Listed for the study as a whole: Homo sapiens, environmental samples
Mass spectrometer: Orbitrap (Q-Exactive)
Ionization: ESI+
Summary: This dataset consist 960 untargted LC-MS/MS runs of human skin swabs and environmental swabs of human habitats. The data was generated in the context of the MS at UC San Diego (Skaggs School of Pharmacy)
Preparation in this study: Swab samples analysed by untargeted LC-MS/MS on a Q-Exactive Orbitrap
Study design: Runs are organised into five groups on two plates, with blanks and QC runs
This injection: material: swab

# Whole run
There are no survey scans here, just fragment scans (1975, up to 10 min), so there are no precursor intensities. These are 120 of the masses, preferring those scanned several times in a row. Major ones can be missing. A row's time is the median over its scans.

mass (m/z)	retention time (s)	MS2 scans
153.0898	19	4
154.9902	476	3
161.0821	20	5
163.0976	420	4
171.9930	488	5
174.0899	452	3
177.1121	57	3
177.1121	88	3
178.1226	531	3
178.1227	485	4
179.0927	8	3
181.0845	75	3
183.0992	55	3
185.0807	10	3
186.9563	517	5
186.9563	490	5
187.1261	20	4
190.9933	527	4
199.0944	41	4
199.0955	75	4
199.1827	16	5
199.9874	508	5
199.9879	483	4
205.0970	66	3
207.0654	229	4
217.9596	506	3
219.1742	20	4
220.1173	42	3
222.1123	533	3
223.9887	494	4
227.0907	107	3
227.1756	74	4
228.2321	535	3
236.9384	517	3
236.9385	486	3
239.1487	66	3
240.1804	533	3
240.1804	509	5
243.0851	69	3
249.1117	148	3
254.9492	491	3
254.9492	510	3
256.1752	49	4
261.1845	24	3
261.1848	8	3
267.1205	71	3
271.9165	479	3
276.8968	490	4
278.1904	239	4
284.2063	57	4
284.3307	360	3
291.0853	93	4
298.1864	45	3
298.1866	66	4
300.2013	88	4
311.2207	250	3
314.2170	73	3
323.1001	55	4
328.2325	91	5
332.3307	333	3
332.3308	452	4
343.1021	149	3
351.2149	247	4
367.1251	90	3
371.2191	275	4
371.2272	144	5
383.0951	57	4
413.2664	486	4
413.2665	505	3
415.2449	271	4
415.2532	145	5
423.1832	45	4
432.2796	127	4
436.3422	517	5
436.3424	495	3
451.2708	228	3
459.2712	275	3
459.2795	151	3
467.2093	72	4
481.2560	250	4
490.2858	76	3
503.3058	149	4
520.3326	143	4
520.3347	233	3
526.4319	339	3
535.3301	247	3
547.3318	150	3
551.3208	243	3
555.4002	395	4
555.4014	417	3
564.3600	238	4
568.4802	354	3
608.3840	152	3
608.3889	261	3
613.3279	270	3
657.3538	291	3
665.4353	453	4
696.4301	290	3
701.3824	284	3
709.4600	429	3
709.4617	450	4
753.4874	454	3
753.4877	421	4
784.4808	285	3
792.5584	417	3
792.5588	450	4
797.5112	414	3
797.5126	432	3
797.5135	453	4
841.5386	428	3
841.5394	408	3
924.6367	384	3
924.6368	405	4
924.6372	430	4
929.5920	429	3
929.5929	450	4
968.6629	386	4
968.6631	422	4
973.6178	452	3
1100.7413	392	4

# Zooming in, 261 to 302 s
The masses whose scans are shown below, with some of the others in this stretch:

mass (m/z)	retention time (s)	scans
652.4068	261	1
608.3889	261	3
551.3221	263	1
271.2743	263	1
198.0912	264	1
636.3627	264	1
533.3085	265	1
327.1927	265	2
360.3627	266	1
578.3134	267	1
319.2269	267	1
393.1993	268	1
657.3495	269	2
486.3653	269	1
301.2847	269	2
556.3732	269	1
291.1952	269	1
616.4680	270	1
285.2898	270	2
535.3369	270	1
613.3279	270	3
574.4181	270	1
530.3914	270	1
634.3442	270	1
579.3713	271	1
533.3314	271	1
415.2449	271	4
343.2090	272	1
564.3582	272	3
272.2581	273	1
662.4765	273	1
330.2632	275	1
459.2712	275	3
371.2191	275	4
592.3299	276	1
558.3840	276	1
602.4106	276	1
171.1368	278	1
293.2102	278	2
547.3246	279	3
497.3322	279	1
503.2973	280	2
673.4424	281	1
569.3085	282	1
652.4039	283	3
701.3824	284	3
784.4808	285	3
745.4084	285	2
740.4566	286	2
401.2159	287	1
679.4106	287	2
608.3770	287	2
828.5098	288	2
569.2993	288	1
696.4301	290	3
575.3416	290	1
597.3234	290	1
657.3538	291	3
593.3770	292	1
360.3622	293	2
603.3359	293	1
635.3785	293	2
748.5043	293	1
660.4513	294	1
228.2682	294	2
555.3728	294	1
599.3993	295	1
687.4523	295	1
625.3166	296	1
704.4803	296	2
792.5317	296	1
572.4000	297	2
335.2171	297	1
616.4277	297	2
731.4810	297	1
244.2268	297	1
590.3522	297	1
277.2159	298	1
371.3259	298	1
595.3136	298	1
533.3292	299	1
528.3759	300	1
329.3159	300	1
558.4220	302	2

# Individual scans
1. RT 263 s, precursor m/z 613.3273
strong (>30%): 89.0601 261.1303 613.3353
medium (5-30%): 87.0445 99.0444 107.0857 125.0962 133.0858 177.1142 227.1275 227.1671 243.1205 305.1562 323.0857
By mass alone: 107.0857 C8H11+, 99.0444 C5H7O2+, 89.0601 C4H9O2+, 87.0445 C4H7O2+. Commonly read as 89.0601 (polyethylene glycol unit), though other structures fit. No formula scored well. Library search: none.

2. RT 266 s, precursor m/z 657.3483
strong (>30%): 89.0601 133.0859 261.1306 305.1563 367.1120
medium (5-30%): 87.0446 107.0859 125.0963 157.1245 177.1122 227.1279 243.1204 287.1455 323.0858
By mass alone: 125.0963 C8H13O+, 107.0859 C8H11+, 89.0601 C4H9O2+, 87.0446 C4H7O2+. Commonly read as 89.0601 (polyethylene glycol unit), though other structures fit. No formula scored well. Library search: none.

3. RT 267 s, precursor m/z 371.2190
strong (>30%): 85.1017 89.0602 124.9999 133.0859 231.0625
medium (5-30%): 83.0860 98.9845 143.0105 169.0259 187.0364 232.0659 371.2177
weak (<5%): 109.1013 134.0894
C16H36O7P+; most likely C16H35O7P as [M+H]+. No structure assigned. Confidence 0.83.
Peak formulas, by exact mass: 83.0860: C6H11+ | 85.1017: C6H13+ | 89.0602: C4H9O2+ | 98.9845: H4O4P+ | 109.1013: C8H13+ | 124.9999: C2H6O4P+ | 143.0105: C2H8O5P+ | 169.0259: C4H10O5P+ | 187.0364: C4H12O6P+ | 231.0625: C6H16O7P+ | 371.2177: precursor
Ranked candidates for C16H35O7P [M+H]+: 2-[2-(2-decoxyethoxy)ethoxy]ethyl dihydrogen phosphate, CCCCCCCCCCOCCOCCOCCOP(=O)(O)O (in silico) 0.21 | none of these 0.79

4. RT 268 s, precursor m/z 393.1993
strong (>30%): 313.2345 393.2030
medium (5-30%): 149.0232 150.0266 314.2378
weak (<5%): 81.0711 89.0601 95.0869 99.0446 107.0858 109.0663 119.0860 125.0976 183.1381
Best ion formula, uncertain: C16H35NaO7P+. Another ion of the same compound would help confirm this. Confidence 0.68.
Peak formulas, by exact mass: 89.0601: C4H9O2+ | 99.0446: C5H7O2+ | 107.0858: C8H11+ | 119.0860: C9H11+ | 183.1381: C11H19O2+ | 313.2345: C16H34NaO4+ (HPO3 lost) | 393.2030: precursor

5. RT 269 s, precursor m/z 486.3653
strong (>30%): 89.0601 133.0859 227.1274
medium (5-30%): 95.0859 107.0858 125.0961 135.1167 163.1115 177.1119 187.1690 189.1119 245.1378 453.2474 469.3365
C23H52NO9+; most likely C23H48O9 as [M+NH4]+. No structure assigned. Confidence 0.95.
Peak formulas, by exact mass: 89.0601: C4H9O2+ | 95.0859: C7H11+ | 107.0858: C8H11+ | 125.0961: C8H13O+ | 135.1167: C10H15+ | 163.1115: C11H15O+ | 187.1690: C11H23O2+ | 189.1119: C9H17O4+ | 227.1274: C12H19O4+ | 245.1378: C12H21O5+ | 469.3365: C23H49O9+ (NH3 lost)
Ranked candidates for C23H48O9 [M+NH4]+: CCCCCCCOCCOCCOCCOCCOCCOCCOCCOCCO 0.26 | CCC(C)CCCOCCOCCOCCOCCOCCOCCOCCOCCO 0.04 | none of these 0.70

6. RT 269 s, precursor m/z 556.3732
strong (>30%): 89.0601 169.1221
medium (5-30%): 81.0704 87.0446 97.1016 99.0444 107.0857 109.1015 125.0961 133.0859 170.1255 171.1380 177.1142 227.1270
By mass alone: 109.1015 C8H13+, 107.0857 C8H11+, 99.0444 C5H7O2+, 97.1016 C7H13+, 89.0601 C4H9O2+, 87.0446 C4H7O2+, 81.0704 C6H9+. Commonly read as 89.0601 (polyethylene glycol unit), though other structures fit. No formula scored well. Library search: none.

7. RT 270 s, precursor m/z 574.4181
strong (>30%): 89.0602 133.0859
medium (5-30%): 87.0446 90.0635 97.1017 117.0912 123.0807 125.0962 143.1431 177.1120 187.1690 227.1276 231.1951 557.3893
C27H60NO11+; most likely C27H56O11 as [M+NH4]+. No structure assigned. Confidence 0.91. Likely class: Organooxygen compounds.
Peak formulas, by exact mass: 87.0446: C4H7O2+ | 89.0602: C4H9O2+ | 97.1017: C7H13+ | 117.0912: C6H13O2+ | 123.0807: C8H11O+ | 125.0962: C8H13O+ | 143.1431: C9H19O+ | 187.1690: C11H23O2+ | 227.1276: C12H19O4+ | 231.1951: C13H27O3+ | 557.3893: C27H57O11+ (NH3 lost)
Ranked candidates for C27H56O11 [M+NH4]+: CCCCCCCOCCOCCOCCOCCOCCOCCOCCOCCOCCOCCO 0.52 | none of these 0.48

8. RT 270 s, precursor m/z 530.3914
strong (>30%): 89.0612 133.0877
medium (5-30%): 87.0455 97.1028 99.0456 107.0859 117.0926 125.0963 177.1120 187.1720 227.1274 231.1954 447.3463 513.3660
By mass alone: 125.0963 C8H13O+, 107.0859 C8H11+. No formula scored well. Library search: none.

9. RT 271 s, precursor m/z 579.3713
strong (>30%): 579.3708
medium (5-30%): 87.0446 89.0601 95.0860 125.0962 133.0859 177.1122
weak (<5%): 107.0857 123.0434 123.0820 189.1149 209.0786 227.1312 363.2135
Appears at about the same time as scan 7, and the two masses fit one molecule, C27H56O11, as [M+NH4]+ there and [M+Na]+ here. That would make the ion C27H56NaO11+.
Peak formulas, by exact mass: 87.0446: C4H7O2+ | 89.0601: C4H9O2+ | 95.0860: C7H11+ | 107.0857: C8H11+ | 123.0434: C7H7O2+ | 125.0962: C8H13O+ | 579.3708: precursor

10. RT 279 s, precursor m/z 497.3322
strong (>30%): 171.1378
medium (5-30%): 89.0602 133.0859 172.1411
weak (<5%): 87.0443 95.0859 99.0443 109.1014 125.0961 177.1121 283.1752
The ion is C24H49O10+. Confidence 0.95. Likely class: Fatty Acyls.
Peak formulas, by exact mass: 89.0602: C4H9O2+ | 171.1378: C10H19O2+

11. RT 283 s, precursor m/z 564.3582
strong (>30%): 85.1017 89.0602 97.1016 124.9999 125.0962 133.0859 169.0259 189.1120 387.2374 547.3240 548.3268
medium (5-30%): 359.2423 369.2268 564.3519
Best ion formula, uncertain: C24H54NO13+. Confidence 0.69.
Peak formulas, by exact mass: 85.1017: C6H13+ | 89.0602: C4H9O2+ | 97.1016: C7H13+ | 125.0962: C8H13O+ | 189.1120: C9H17O4+

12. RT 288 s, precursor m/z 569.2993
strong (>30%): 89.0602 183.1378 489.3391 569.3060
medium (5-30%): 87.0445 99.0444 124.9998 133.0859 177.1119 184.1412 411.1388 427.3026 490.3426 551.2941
By mass alone: 99.0444 C5H7O2+, 89.0602 C4H9O2+, 87.0445 C4H7O2+. Commonly read as 89.0602 (polyethylene glycol unit), though other structures fit. No formula scored well. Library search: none.

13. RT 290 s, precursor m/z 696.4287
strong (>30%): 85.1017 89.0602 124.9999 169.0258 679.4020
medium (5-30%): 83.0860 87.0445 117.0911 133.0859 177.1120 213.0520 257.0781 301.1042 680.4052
Best formula C35H63NO11 as [M+Na]+; not identified further.
Peak formulas, by exact mass: 83.0860: C6H11+ | 85.1017: C6H13+ | 87.0445: C4H7O2+ | 89.0602: C4H9O2+ | 117.0911: C6H13O2+ | 679.4020: C35H60NaO11+ (NH3 lost)

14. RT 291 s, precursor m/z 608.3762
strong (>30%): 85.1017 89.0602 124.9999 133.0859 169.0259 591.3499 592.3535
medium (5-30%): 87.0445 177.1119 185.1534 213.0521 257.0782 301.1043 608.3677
C26H59NO12P+; most likely C26H55O12P as [M+NH4]+. No structure assigned. Confidence 0.97. Likely class: Organic phosphoric acids and derivatives.
Peak formulas, by exact mass: 85.1017: C6H13+ | 87.0445: C4H7O2+ | 89.0602: C4H9O2+ | 124.9999: C2H6O4P+ | 169.0259: C4H10O5P+ | 185.1534: C11H21O2+ | 213.0521: C6H14O6P+ | 257.0782: C8H18O7P+ | 301.1043: C10H22O8P+ | 591.3499: C26H56O12P+ (NH3 lost)
Ranked candidates for C26H55O12P [M+NH4]+: CCCCCCCCCCOCCOCCOCCOCCOCCOCCOCCOCCOP(=O)(O)O (in silico) 0.13 | none of these 0.87

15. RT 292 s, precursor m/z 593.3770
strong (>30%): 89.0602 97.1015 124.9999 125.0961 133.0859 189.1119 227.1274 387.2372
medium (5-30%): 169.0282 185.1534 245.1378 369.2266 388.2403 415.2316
By mass alone: 97.1015 C7H13+, 89.0602 C4H9O2+. Commonly read as 89.0602 (polyethylene glycol unit), though other structures fit. No formula scored well. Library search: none.

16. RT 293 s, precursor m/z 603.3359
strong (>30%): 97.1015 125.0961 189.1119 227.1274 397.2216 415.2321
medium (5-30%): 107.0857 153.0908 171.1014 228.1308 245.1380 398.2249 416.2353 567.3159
Best ion formula, uncertain: C30H51O12+.
Peak formulas, by exact mass: 97.1015: C7H13+ | 107.0857: C8H11+ | 125.0961: C8H13O+ | 153.0908: C9H13O2+ | 171.1014: C9H15O3+ | 189.1119: C9H17O4+ | 227.1274: C12H19O4+ | 245.1380: C12H21O5+ | 397.2216: C21H33O7+ | 415.2321: C21H35O8+ | 567.3159: C30H47O10+ (2 H2O lost)

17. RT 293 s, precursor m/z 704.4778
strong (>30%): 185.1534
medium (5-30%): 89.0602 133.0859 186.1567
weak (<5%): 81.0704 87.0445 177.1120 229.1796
[M+NH4]+ of C33H66O14; best candidate, uncertain: CCCCCCCCC(=O)OCCOCCOCCOCCOCCOCCOCCOCCOCCOCCOCCOCCO. Confidence 0.68. Likely class: Fatty Acyls.
Peak formulas, by exact mass: 89.0602: C4H9O2+ | 185.1534: C11H21O2+
Ranked candidates for C33H66O14 [M+NH4]+: CCCCCCCCC(=O)OCCOCCOCCOCCOCCOCCOCCOCCOCCOCCOCCOCCO 0.68 | none of these 0.32

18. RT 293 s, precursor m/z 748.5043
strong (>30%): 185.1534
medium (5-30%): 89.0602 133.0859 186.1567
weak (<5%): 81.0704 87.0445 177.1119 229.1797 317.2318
[M+NH4]+ of C35H70O15; best candidate, uncertain: CCCCCCCCC(=O)OCCOCCOCCOCCOCCOCCOCCOCCOCCOCCOCCOCCOCCO. Confidence 0.64.
Peak formulas, by exact mass: 89.0602: C4H9O2+ | 185.1534: C11H21O2+
Ranked candidates for C35H70O15 [M+NH4]+: CCCCCCCCC(=O)OCCOCCOCCOCCOCCOCCOCCOCCOCCOCCOCCOCCOCCO 0.64 | none of these 0.36

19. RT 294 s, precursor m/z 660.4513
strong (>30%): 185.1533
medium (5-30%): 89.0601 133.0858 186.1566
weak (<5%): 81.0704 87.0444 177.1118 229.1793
[M+NH4]+ of C31H62O13, probably CCCCCCCCC(=O)OCCOCCOCCOCCOCCOCCOCCOCCOCCOCCOCCO. Confidence 0.72.
Peak formulas, by exact mass: 89.0601: C4H9O2+ (*CCOCCO) | 185.1533: C11H21O2+ (*CCOC(=O)CCCCCCCC)
Ranked candidates for C31H62O13 [M+NH4]+: CCCCCCCCC(=O)OCCOCCOCCOCCOCCOCCOCCOCCOCCOCCOCCO 0.72 | none of these 0.28

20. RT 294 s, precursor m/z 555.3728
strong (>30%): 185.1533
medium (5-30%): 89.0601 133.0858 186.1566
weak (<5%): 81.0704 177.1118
The ion is C27H55O11+. Confidence 0.99.
Peak formulas, by exact mass: 89.0601: C4H9O2+ | 185.1533: C11H21O2+

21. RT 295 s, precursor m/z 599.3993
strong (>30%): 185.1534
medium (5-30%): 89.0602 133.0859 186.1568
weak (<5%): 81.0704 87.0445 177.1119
The ion is C29H59O12+. Another ion of the same compound would help confirm this. Confidence 0.96.
Peak formulas, by exact mass: 89.0602: C4H9O2+ | 185.1534: C11H21O2+

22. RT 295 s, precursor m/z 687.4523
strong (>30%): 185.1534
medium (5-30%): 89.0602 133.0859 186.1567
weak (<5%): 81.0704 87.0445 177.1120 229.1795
Elutes with scan 17, and together they fit one molecule, C33H66O14, as [M+NH4]+ there and [M+H]+ here. That would make the ion C33H67O14+.
Peak formulas, by exact mass: 89.0602: C4H9O2+ | 185.1534: C11H21O2+
Ranked candidates for C33H66O14 [M+H]+: CCCCCCCCC(=O)OCCOCCOCCOCCOCCOCCOCCOCCOCCOCCOCCOCCO 0.42 | none of these 0.58

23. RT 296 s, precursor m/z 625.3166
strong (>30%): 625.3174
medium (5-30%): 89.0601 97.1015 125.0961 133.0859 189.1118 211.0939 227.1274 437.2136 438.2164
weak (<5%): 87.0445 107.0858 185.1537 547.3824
Best ion formula, uncertain: C30H50NaO12+.
Peak formulas, by exact mass: 87.0445: C4H7O2+ | 89.0601: C4H9O2+ | 97.1015: C7H13+ | 107.0858: C8H11+ | 125.0961: C8H13O+ | 185.1537: C11H21O2+ | 189.1118: C9H17O4+ | 211.0939: C9H16NaO4+ | 227.1274: C12H19O4+ | 437.2136: C21H34NaO8+ | 625.3174: precursor

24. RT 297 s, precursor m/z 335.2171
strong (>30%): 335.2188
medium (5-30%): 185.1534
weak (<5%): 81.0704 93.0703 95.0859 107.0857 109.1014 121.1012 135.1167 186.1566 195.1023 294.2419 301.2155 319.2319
Best ion formula, uncertain: C18H32NaO4+. This scan alone may not settle the call. Confidence 0.85.
Peak formulas, by exact mass: 81.0704: C6H9+ | 93.0703: C7H9+ | 95.0859: C7H11+ | 107.0857: C8H11+ | 109.1014: C8H13+ | 121.1012: C9H13+ | 135.1167: C10H15+ | 185.1534: C11H21O2+ | 195.1023: C11H15O3+ | 335.2188: precursor

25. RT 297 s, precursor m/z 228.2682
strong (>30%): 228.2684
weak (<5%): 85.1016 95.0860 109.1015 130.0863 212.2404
The ion is C15H34N+.

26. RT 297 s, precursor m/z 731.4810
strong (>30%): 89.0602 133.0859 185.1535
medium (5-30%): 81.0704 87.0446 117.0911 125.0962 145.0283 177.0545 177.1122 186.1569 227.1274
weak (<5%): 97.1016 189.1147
Best ion formula, uncertain: C35H71O15+. Another ion of the same compound would help confirm this. Confidence 0.70.
Peak formulas, by exact mass: 81.0704: C6H9+ | 87.0446: C4H7O2+ | 89.0602: C4H9O2+ | 97.1016: C7H13+ | 117.0911: C6H13O2+ | 125.0962: C8H13O+ | 145.0283: C9H5O2+ | 177.0545: C10H9O3+ | 185.1535: C11H21O2+ | 227.1274: C12H19O4+

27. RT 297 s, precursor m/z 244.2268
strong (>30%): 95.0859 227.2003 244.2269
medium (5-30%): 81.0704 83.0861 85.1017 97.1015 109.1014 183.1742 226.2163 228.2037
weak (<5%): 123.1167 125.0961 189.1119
Tentatively N-lauroylethanolamine, CCCCCCCCCCCC(=O)NCCO or a related isomer (C14H29NO2, [M+H]+). Confidence 0.52.
Peak formulas, by exact mass: 81.0704: C6H9+ | 83.0861: C6H11+ | 85.1017: C6H13+ | 95.0859: C7H11+ | 97.1015: C7H13+ | 109.1014: C8H13+ | 123.1167: C9H15+ | 125.0961: C8H13O+ | 183.1742: C12H23O+ (C2H7NO lost) | 226.2163: C14H28NO+ (H2O lost) | 227.2003: C14H27O2+ (NH3 lost) | 244.2269: precursor

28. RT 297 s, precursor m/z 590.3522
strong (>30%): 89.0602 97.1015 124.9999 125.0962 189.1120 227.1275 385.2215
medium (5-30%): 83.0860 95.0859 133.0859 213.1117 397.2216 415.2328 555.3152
Best ion formula, uncertain: C29H52NO11+.
Peak formulas, by exact mass: 83.0860: C6H11+ | 89.0602: C4H9O2+ | 95.0859: C7H11+ | 97.1015: C7H13+ | 125.0962: C8H13O+ | 189.1120: C9H17O4+ | 213.1117: C11H17O4+ | 227.1275: C12H19O4+ | 385.2215: C20H33O7+ | 397.2216: C21H33O7+ | 415.2328: C21H35O8+ | 555.3152: C29H47O10+ (H2O + NH3 lost)

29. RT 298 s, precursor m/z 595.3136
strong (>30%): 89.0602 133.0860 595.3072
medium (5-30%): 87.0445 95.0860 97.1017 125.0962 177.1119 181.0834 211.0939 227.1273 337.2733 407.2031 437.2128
By mass alone: 125.0962 C8H13O+, 97.1017 C7H13+, 95.0860 C7H11+, 89.0602 C4H9O2+, 87.0445 C4H7O2+. Commonly read as 89.0602 (polyethylene glycol unit), though other structures fit. No formula scored well. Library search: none.

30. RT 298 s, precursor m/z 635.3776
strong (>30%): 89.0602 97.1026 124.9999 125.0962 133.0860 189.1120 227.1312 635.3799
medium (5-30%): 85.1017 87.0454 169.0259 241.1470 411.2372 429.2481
By mass alone: 125.0962 C8H13O+, 89.0602 C4H9O2+, 85.1017 C6H13+. Commonly read as 89.0602 (polyethylene glycol unit), though other structures fit. No formula scored well. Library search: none.

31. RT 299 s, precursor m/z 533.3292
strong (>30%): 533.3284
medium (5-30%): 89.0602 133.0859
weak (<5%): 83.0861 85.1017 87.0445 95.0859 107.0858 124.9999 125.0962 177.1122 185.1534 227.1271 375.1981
Best ion formula, uncertain: C25H50NaO10+. Another ion of the same compound would help confirm this. Confidence 0.58.
Peak formulas, by exact mass: 83.0861: C6H11+ | 85.1017: C6H13+ | 87.0445: C4H7O2+ | 89.0602: C4H9O2+ | 95.0859: C7H11+ | 107.0858: C8H11+ | 125.0962: C8H13O+ | 185.1534: C11H21O2+ | 227.1271: C12H19O4+ | 375.1981: C16H32NaO8+ | 533.3284: precursor

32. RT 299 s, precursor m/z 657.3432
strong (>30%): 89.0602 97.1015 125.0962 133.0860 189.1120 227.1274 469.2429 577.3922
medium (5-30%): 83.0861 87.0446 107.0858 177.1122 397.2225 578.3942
C33H53O13+; most likely C33H52O13 as [M+H]+. No structure assigned. This scan alone may not settle the call. Confidence 0.78.
Peak formulas, by exact mass: 83.0861: C6H11+ | 87.0446: C4H7O2+ | 89.0602: C4H9O2+ | 97.1015: C7H13+ | 107.0858: C8H11+ | 125.0962: C8H13O+ | 189.1120: C9H17O4+ | 227.1274: C12H19O4+ | 397.2225: C21H33O7+ | 469.2429: C24H37O9+

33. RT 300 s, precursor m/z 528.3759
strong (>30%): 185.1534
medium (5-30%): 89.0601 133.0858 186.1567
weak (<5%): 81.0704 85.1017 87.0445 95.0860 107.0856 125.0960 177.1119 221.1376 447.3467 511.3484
[M+NH4]+ of C25H50O10; best candidate, uncertain: CCCCCCCCC(=O)OCCOCCOCCOCCOCCOCCOCCOCCO. Confidence 0.62. Likely class: Fatty Acyls.
Peak formulas, by exact mass: 89.0601: C4H9O2+ | 185.1534: C11H21O2+
Ranked candidates for C25H50O10 [M+NH4]+: CCCCCCCCC(=O)OCCOCCOCCOCCOCCOCCOCCOCCO 0.62 | none of these 0.38

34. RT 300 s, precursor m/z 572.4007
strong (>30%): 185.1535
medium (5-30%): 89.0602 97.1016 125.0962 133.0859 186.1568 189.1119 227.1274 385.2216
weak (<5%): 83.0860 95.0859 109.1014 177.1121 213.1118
[M+NH4]+ of C27H54O11, probably CCCCCCCCC(=O)OCCOCCOCCOCCOCCOCCOCCOCCOCCO. Confidence 0.73.
Peak formulas, by exact mass: 83.0860: C6H11+ | 89.0602: C4H9O2+ (*CCOCCO) | 95.0859: C7H11+ | 97.1016: C7H13+ | 125.0962: C8H13O+ | 185.1535: C11H21O2+ (*CCOC(=O)CCCCCCCC) | 189.1119: C9H17O4+ | 213.1118: C11H17O4+ | 227.1274: C12H19O4+
Ranked candidates for C27H54O11 [M+NH4]+: CCCCCCCCC(=O)OCCOCCOCCOCCOCCOCCOCCOCCOCCO 0.73 | none of these 0.27

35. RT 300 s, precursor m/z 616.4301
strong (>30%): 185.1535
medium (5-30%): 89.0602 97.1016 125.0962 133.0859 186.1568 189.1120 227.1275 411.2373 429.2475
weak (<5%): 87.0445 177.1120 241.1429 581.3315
[M+NH4]+ of C29H58O12; best candidate, uncertain: CCCCCCCCC(=O)OCCOCCOCCOCCOCCOCCOCCOCCOCCOCCO. Confidence 0.59.
Peak formulas, by exact mass: 89.0602: C4H9O2+ | 97.1016: C7H13+ | 125.0962: C8H13O+ | 185.1535: C11H21O2+ | 189.1120: C9H17O4+ | 227.1275: C12H19O4+ | 241.1429: C13H21O4+
Ranked candidates for C29H58O12 [M+NH4]+: CCCCCCCCC(=O)OCCOCCOCCOCCOCCOCCOCCOCCOCCOCCO 0.59 | none of these 0.41

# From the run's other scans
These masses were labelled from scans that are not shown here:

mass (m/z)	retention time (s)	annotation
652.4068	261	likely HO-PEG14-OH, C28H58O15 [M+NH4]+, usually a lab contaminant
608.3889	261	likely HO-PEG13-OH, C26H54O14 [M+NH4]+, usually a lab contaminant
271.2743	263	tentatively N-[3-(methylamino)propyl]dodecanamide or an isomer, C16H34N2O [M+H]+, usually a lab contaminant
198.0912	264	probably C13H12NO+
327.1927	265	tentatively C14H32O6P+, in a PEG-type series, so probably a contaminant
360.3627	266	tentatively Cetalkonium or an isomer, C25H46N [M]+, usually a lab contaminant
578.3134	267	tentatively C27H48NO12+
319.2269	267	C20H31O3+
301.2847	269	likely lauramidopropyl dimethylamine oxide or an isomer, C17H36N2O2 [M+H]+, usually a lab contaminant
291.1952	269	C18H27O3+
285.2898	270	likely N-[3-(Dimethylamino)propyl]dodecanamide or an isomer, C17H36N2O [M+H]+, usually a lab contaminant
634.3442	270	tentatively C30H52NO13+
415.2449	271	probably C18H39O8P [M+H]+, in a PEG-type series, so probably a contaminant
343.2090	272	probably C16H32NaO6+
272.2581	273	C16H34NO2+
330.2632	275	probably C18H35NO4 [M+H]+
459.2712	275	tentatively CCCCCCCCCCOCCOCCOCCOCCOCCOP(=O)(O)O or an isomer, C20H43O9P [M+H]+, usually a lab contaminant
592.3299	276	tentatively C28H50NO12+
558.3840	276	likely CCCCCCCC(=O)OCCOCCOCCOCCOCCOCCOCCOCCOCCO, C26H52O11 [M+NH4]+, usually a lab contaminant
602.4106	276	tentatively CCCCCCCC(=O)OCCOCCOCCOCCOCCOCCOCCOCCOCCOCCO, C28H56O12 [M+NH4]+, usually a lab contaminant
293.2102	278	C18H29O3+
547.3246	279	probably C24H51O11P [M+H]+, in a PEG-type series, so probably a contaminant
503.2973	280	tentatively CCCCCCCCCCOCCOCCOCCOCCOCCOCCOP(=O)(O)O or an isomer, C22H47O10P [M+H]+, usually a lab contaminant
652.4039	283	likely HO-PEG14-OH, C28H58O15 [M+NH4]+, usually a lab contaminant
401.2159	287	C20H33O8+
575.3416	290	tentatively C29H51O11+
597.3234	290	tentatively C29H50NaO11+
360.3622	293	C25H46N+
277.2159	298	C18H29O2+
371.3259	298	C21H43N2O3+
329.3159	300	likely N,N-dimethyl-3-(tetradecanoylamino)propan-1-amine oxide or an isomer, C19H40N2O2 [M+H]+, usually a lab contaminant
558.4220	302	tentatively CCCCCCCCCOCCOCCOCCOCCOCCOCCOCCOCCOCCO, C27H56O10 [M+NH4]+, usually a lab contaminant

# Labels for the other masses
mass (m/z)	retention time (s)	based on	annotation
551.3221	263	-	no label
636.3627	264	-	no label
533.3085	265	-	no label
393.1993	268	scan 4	tentatively C16H35NaO7P+
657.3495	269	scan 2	no label
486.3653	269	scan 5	probably C23H48O9 [M+NH4]+
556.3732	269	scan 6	no label
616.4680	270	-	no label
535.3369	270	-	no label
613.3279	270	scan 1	no label
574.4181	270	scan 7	probably C27H56O11 [M+NH4]+
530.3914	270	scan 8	no label
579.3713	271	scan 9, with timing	probably [M+Na]+ of the molecule that gives 574.4181 (C27H56O11)
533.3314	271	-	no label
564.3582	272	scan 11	tentatively C24H54NO13+
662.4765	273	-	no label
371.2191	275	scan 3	probably C16H35O7P [M+H]+, in a PEG-type series, so probably a contaminant
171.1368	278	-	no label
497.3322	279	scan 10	C24H49O10+
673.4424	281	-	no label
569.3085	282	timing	probably [M+Na]+ of the molecule that gives 547.3246 (C24H51O11P), in a PEG-type series, so probably a contaminant
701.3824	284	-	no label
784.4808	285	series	probably a PEG-type polymer or detergent, one of a series with steps of C2H4O
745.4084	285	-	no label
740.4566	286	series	probably a PEG-type polymer or detergent, one of a series with steps of C2H4O
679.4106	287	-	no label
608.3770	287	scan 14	probably C26H55O12P [M+NH4]+, in a PEG-type series, so probably a contaminant
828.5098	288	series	probably a PEG-type polymer or detergent, one of a series with steps of C2H4O
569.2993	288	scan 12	no label
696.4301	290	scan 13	probably C35H63NO11 [M+Na]+, in a PEG-type series, so probably a contaminant
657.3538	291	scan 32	probably C33H52O13 [M+H]+
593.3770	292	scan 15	no label
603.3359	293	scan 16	tentatively C30H51O12+
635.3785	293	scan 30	no label
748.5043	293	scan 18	tentatively CCCCCCCCC(=O)OCCOCCOCCOCCOCCOCCOCCOCCOCCOCCOCCOCCOCCO, C35H70O15 [M+NH4]+, usually a lab contaminant
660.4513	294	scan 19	likely CCCCCCCCC(=O)OCCOCCOCCOCCOCCOCCOCCOCCOCCOCCOCCO, C31H62O13 [M+NH4]+, usually a lab contaminant
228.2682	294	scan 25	probably C15H34N+
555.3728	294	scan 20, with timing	probably [M+H]+ of the molecule that gives 572.4000 (likely CCCCCCCCC(=O)OCCOCCOCCOCCOCCOCCOCCOCCOCCO), usually a lab contaminant
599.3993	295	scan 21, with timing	probably [M+H]+ of the molecule that gives 616.4277 (tentatively CCCCCCCCC(=O)OCCOCCOCCOCCOCCOCCOCCOCCOCCOCCO), usually a lab contaminant
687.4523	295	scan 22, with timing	probably [M+H]+ of the molecule that gives 704.4803 (C33H66O14), usually a lab contaminant
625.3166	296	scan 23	tentatively C30H50NaO12+
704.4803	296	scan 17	tentatively CCCCCCCCC(=O)OCCOCCOCCOCCOCCOCCOCCOCCOCCOCCOCCOCCO, C33H66O14 [M+NH4]+, usually a lab contaminant
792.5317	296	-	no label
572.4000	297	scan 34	likely CCCCCCCCC(=O)OCCOCCOCCOCCOCCOCCOCCOCCOCCO, C27H54O11 [M+NH4]+, usually a lab contaminant
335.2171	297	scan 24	tentatively C18H32NaO4+
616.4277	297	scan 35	tentatively CCCCCCCCC(=O)OCCOCCOCCOCCOCCOCCOCCOCCOCCOCCO, C29H58O12 [M+NH4]+, usually a lab contaminant
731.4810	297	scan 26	tentatively C35H71O15+
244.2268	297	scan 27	tentatively N-lauroylethanolamine or an isomer, C14H29NO2 [M+H]+
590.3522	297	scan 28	tentatively C29H52NO11+
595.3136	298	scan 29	no label
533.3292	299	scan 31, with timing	probably [M+Na]+ of the molecule that gives 528.3759 (tentatively CCCCCCCCC(=O)OCCOCCOCCOCCOCCOCCOCCOCCO), usually a lab contaminant
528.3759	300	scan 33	tentatively CCCCCCCCC(=O)OCCOCCOCCOCCOCCOCCOCCOCCO, C25H50O10 [M+NH4]+, usually a lab contaminant

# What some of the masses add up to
- At 270 s, 2 masses probably come from one molecule, C27H56O11: 574.4181 [M+NH4]+ and 579.3713 [M+Na]+.
- At 279 s, 2 masses probably come from one molecule, C24H51O11P, in a PEG-type series, so probably a contaminant: 547.3246 [M+H]+ and 569.3085 [M+Na]+.
- At 296 s, 2 masses probably come from one molecule, tentatively CCCCCCCCC(=O)OCCOCCOCCOCCOCCOCCOCCOCCOCCOCCOCCOCCO (C33H66O14), usually a lab contaminant: 704.4803 [M+NH4]+ and 687.4523 [M+H]+.
- At 297 s, 2 masses probably come from one molecule, likely CCCCCCCCC(=O)OCCOCCOCCOCCOCCOCCOCCOCCOCCO (C27H54O11), usually a lab contaminant: 572.4000 [M+NH4]+ and 555.3728 [M+H]+.
- At 297 s, 2 masses probably come from one molecule, tentatively CCCCCCCCC(=O)OCCOCCOCCOCCOCCOCCOCCOCCOCCOCCO (C29H58O12), usually a lab contaminant: 616.4277 [M+NH4]+ and 599.3993 [M+H]+.
- At 300 s, 2 masses probably come from one molecule, tentatively CCCCCCCCC(=O)OCCOCCOCCOCCOCCOCCOCCOCCO (C25H50O10), usually a lab contaminant: 528.3759 [M+NH4]+ and 533.3292 [M+Na]+.